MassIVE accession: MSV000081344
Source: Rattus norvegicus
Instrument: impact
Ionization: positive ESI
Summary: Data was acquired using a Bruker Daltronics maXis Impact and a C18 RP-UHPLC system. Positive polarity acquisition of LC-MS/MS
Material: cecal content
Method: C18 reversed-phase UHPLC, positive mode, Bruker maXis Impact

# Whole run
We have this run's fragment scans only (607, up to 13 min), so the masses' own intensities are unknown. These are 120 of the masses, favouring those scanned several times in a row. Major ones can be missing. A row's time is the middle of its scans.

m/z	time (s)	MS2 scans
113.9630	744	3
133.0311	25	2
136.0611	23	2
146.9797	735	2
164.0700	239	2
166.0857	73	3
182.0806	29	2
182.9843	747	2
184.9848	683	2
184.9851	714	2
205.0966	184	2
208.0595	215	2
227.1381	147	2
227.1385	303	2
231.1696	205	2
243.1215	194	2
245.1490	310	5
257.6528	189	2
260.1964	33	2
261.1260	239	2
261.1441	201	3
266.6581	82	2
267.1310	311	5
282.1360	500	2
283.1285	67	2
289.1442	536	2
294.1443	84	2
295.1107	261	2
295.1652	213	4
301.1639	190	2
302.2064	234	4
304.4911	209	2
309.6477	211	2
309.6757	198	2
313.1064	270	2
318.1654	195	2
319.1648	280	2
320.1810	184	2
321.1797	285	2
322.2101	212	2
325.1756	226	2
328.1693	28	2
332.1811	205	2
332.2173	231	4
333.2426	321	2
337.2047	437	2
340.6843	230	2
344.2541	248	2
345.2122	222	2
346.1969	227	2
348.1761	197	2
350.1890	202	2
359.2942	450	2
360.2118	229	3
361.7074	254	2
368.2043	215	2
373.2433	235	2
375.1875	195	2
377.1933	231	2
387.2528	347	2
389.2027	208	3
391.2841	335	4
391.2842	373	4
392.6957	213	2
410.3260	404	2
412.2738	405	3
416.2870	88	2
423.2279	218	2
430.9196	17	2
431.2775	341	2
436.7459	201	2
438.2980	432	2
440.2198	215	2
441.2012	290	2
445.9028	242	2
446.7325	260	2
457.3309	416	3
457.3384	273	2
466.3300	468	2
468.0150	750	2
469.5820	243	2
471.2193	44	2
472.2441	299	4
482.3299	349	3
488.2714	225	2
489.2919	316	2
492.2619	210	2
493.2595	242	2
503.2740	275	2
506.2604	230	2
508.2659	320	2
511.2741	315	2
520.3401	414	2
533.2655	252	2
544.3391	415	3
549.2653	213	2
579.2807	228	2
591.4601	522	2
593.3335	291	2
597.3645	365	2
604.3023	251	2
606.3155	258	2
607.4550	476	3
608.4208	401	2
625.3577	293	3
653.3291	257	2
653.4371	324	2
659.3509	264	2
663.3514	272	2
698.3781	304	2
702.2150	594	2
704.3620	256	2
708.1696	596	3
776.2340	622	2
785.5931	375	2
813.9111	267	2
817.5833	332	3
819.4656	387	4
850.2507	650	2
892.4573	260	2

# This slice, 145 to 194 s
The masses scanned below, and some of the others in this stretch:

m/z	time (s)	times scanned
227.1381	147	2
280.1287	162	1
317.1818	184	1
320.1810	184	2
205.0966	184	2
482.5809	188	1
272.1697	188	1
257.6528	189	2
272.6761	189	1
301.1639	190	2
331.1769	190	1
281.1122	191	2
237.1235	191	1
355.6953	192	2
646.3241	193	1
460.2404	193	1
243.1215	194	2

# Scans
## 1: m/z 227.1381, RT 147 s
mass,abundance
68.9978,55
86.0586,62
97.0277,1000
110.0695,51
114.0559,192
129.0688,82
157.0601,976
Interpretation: Likely formula C11H18N2O3 ([M+H]+, ion C11H19N2O3+).
Annotated peaks: 157.0601 C6H9N2O3+ (C5H10 lost); 129.0688 C10H9+; 97.0277 C5H5O2+

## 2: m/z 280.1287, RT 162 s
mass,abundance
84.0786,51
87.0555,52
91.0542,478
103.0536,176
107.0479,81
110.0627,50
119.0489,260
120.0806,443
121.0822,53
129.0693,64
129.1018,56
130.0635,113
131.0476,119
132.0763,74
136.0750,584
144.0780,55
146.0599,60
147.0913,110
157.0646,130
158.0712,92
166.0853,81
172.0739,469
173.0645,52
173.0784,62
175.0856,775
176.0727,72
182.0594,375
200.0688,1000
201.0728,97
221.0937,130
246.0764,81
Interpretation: [M+H]+ of C13H17N3O4; probably asparaginyl-phenylalanine, NC(=O)CC(N)C(=O)NC(Cc1ccccc1)C(=O)O or a near isomer. Class: Carboxylic acids and derivatives.
Annotated peaks: 200.0688 C12H10NO2+; 182.0594 C12H8NO+; 175.0856 C10H11N2O+; 166.0853 C9H12NO2+; 158.0712 C9H8N3+; 157.0646 C11H9O+; 147.0913 C9H11N2+; 146.0599 C9H8NO+; 136.0750 C8H10NO+; 132.0763 C4H10N3O2+; 131.0476 C7H5N3+•; 129.0693 C10H9+; 119.0489 C8H7O+; 107.0479 C7H7O+; 103.0536 C8H7+; 91.0542 C7H7+; 87.0555 C3H7N2O+

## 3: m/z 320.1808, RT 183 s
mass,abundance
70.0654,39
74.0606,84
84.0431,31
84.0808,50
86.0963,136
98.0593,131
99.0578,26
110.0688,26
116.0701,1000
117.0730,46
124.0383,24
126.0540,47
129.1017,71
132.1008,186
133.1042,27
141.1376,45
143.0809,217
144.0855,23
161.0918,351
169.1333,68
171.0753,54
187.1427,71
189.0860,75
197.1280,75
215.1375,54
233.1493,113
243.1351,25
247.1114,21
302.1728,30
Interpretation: Likely formula C13H25N3O6 ([M+H]+, ion C13H26N3O6+).
Annotated peaks: 233.1493 C10H21N2O4+ (C3H5NO2 lost); 215.1375 C10H19N2O3+; 197.1280 C10H17N2O2+; 189.0860 C7H13N2O4+; 187.1427 C9H19N2O2+; 171.0753 C7H11N2O3+; 169.1333 C9H17N2O+; 161.0918 C6H13N2O3+; 143.0809 C6H11N2O2+; 141.1376 C8H17N2+; 132.1008 C6H14NO2+; 126.0540 C6H8NO2+; 116.0701 C5H10NO2+; 98.0593 C5H8NO+; 86.0963 C5H12N+; 84.0808 C5H10N+; 74.0606 C3H8NO+
Structure candidates for C13H25N3O6 [M+H]+, most likely first: Ser-Thr-Ile, CCC(C)C(NC(=O)C(NC(=O)C(N)CO)C(C)O)C(=O)O 0.11; Ser-Thr-Leu, CC(C)CC(NC(=O)C(NC(=O)C(N)CO)C(C)O)C(=O)O 0.10; none of these 0.79

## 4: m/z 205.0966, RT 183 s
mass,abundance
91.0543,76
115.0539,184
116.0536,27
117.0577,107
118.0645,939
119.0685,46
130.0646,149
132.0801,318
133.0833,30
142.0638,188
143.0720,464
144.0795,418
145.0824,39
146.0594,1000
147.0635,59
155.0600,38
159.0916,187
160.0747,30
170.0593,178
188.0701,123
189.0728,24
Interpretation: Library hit: Tryptophan; C11H12N2O2; [M+H]+; NC(Cc1c[nH]c2ccccc12)C(=O)O.
Annotated peaks: 188.0701 C11H10NO2+ (NH3 lost); 170.0593 C11H8NO+ (H2O + NH3 lost); 159.0916 C10H11N2+ tryptophan immonium; 146.0594 C9H8NO+ (C2H5NO lost); 144.0795 C10H10N+ (CH3NO2 lost); 143.0720 C10H9N+•; 142.0638 C10H8N+ (CH5NO2 lost); 132.0801 C9H10N+ (piece *Cc1c[nH]c2ccccc12); 130.0646 C9H8N+ indolylmethyl (quinolinium); 118.0645 C8H8N+ (piece *c1c[nH]c2ccccc12); 117.0577 C8H7N+•; 115.0539 C9H7+ (C2H6N2O2 lost); 91.0543 C7H7+

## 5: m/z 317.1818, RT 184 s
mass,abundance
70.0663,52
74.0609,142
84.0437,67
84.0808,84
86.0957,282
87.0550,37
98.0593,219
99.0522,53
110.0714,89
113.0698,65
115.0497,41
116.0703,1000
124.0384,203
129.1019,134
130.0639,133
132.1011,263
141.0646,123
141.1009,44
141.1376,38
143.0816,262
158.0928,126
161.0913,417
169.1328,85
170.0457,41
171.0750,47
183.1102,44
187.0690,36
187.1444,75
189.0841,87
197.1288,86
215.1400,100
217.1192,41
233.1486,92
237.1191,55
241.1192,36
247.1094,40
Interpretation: Likely formula C13H24N4O5 ([M+H]+, ion C13H25N4O5+).
Annotated peaks: 237.1191 C7H17N4O5+ (C6H8 lost); 233.1486 C10H21N2O4+ (C3H4N2O lost); 171.0750 C7H11N2O3+; 169.1328 C9H17N2O+; 161.0913 C6H13N2O3+; 143.0816 C6H11N2O2+; 141.1009 C7H13N2O+; 141.0646 C6H9N2O2+; 132.1011 C6H14NO2+; 130.0639 C9H8N+; 124.0384 C6H6NO2+; 116.0703 C5H10NO2+; 115.0497 C4H7N2O2+; 113.0698 C5H9N2O+; 110.0714 C5H8N3+; 98.0593 C5H8NO+; 86.0957 C5H12N+; 84.0808 C5H10N+; 84.0437 C4H6NO+

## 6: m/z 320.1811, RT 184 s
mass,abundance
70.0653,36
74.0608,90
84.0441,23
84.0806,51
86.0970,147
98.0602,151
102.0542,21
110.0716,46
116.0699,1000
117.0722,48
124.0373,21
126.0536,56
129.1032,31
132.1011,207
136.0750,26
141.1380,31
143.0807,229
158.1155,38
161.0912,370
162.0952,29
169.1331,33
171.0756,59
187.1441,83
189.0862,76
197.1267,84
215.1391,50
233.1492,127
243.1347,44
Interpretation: Likely formula C13H25N3O6 ([M+H]+, ion C13H26N3O6+). Class: Carboxylic acids and derivatives.
Annotated peaks: 233.1492 C10H21N2O4+ (C3H5NO2 lost); 215.1391 C10H19N2O3+; 197.1267 C10H17N2O2+; 189.0862 C7H13N2O4+; 187.1441 C9H19N2O2+; 171.0756 C7H11N2O3+; 161.0912 C6H13N2O3+; 143.0807 C6H11N2O2+; 132.1011 C6H14NO2+; 126.0536 C6H8NO2+; 116.0699 C5H10NO2+; 110.0716 C5H8N3+; 98.0602 C5H8NO+; 86.0970 C5H12N+; 84.0806 C5H10N+
Structure candidates for C13H25N3O6 [M+H]+, most likely first: Ser-Thr-Ile, CCC(C)C(NC(=O)C(NC(=O)C(N)CO)C(C)O)C(=O)O 0.11; Ser-Thr-Leu, CC(C)CC(NC(=O)C(NC(=O)C(N)CO)C(C)O)C(=O)O 0.10; none of these 0.79

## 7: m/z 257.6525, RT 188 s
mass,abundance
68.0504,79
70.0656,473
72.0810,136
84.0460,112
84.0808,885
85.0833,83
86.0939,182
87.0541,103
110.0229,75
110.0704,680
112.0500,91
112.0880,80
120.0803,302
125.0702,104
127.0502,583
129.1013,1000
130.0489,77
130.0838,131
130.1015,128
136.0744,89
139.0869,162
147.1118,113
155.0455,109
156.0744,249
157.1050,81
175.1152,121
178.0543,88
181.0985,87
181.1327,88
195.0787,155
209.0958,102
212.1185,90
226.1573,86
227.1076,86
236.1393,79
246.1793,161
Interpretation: No confident formula. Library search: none.

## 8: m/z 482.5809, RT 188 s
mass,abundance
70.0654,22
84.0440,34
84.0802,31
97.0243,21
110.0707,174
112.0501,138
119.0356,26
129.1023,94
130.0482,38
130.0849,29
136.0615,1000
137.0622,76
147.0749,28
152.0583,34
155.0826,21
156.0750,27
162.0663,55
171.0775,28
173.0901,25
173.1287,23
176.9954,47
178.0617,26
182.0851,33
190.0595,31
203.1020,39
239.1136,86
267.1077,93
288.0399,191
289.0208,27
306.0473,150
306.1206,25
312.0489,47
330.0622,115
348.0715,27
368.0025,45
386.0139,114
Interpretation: Fragments with one fitting formula: 110.0707 C5H8N3+. No confident formula. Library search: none.

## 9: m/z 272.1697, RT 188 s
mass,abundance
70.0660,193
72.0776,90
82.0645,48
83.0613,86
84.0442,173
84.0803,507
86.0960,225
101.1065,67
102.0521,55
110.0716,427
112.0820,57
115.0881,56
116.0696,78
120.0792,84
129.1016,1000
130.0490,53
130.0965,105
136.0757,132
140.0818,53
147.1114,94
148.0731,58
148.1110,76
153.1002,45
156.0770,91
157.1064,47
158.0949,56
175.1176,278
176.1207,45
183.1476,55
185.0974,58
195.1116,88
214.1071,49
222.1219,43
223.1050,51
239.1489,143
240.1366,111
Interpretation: Fragments with one fitting formula: 147.1114 C6H15N2O2+, 130.0965 C5H12N3O+, 101.1065 C5H13N2+, 84.0442 C4H6NO+. No confident formula. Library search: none. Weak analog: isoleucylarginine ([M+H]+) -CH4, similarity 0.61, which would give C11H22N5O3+.

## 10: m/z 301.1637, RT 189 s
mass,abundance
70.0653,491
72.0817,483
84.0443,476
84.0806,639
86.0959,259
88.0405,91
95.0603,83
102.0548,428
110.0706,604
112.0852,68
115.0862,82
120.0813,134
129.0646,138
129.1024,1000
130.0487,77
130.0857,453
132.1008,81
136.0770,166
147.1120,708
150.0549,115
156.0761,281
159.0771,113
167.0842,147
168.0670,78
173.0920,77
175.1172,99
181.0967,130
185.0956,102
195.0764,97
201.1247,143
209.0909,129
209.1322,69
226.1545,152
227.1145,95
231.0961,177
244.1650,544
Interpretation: Fragments with one fitting formula: 147.1120 C6H15N2O2+, 130.0857 C6H12NO2+, 129.0646 C5H9N2O2+, 115.0862 C5H11N2O+, 110.0706 C5H8N3+, 102.0548 C4H8NO2+, 95.0603 C5H7N2+, 86.0959 C5H12N+, 84.0806 C5H10N+, 84.0443 C4H6NO+, 70.0653 C4H8N+. No confident formula. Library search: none.

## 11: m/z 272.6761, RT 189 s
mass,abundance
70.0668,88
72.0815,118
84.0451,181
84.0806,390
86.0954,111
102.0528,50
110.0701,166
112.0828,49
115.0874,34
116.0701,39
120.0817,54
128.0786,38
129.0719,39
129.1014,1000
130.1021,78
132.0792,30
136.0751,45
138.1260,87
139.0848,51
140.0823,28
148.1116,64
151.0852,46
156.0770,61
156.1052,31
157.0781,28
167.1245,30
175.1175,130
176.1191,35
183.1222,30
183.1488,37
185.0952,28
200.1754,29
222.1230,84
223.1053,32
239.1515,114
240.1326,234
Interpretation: No confident formula. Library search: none.

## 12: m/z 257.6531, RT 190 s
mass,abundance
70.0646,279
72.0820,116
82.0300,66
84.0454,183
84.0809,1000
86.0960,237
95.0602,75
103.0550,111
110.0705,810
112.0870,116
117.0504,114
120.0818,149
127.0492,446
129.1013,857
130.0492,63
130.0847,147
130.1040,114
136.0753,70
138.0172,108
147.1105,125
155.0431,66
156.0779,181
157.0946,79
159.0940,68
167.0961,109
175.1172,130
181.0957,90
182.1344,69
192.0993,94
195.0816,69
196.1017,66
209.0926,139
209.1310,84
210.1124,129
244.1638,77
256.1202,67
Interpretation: No confident formula. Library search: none.

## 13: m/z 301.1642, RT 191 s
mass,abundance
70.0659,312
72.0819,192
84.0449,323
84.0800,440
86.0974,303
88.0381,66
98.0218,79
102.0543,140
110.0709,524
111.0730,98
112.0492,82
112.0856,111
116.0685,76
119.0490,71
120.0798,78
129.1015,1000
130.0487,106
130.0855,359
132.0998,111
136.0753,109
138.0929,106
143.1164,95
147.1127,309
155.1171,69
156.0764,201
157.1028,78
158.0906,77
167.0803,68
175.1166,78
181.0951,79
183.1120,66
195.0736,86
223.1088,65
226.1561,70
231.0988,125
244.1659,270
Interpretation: Fragments with one fitting formula: 136.0753 C8H10NO+, 112.0856 C5H10N3+, 112.0492 C4H6N3O+, 102.0543 C4H8NO2+, 88.0381 C3H6NO2+, 84.0800 C5H10N+, 84.0449 C4H6NO+. No confident formula. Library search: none.

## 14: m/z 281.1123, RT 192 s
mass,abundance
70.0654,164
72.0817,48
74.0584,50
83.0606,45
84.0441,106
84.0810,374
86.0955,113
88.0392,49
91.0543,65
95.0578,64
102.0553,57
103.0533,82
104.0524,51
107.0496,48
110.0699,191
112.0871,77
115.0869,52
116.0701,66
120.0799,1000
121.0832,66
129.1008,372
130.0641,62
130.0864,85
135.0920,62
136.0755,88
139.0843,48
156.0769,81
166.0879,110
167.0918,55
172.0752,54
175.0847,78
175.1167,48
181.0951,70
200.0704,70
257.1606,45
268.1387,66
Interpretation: [M+H]+ of C13H16N2O5; probably Asp-Phe, NC(CC(=O)O)C(=O)NC(Cc1ccccc1)C(=O)O or a near isomer.
Annotated peaks: 200.0704 C12H10NO2+; 172.0752 C11H10NO+; 136.0755 C8H10NO+; 135.0920 C8H11N2+; 130.0864 C6H12NO2+; 130.0641 C9H8N+; 116.0701 C5H10NO2+; 115.0869 C5H11N2O+; 107.0496 C7H7O+; 103.0533 C8H7+; 102.0553 C4H8NO2+; 91.0543 C7H7+; 88.0392 C3H6NO2+; 86.0955 C5H12N+; 84.0810 C5H10N+; 84.0441 C4H6NO+; 83.0606 C4H7N2+; 70.0654 C4H8N+

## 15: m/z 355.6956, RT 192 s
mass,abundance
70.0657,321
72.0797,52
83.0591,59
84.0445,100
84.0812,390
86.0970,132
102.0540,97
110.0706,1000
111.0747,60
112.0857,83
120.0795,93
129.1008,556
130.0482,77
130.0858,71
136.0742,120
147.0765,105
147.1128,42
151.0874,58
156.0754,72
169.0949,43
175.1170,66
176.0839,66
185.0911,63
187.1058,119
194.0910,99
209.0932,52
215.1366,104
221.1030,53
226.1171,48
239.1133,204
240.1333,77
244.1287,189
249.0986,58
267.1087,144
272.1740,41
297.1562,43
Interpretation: Fragments with one fitting formula: 130.0858 C6H12NO2+, 112.0857 C5H10N3+, 110.0706 C5H8N3+, 102.0540 C4H8NO2+, 84.0812 C5H10N+, 84.0445 C4H6NO+, 83.0591 C4H7N2+, 72.0797 C4H10N+, 70.0657 C4H8N+. No confident formula. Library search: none.

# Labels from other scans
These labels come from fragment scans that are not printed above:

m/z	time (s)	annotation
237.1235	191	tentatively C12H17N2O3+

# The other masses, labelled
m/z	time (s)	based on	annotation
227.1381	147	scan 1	probably C11H18N2O3 [M+H]+
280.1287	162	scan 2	likely asparaginyl-phenylalanine or an isomer, C13H17N3O4 [M+H]+
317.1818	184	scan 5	probably C13H24N4O5 [M+H]+
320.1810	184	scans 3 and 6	probably C13H25N3O6 [M+H]+
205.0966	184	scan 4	putatively Tryptophan, C11H12N2O2 [M+H]+
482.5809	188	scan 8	unassigned
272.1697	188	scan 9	unassigned
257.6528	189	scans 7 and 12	unassigned
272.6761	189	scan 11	unassigned
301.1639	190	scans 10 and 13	unassigned
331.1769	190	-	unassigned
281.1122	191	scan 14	likely Asp-Phe or an isomer, C13H16N2O5 [M+H]+
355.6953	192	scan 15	unassigned
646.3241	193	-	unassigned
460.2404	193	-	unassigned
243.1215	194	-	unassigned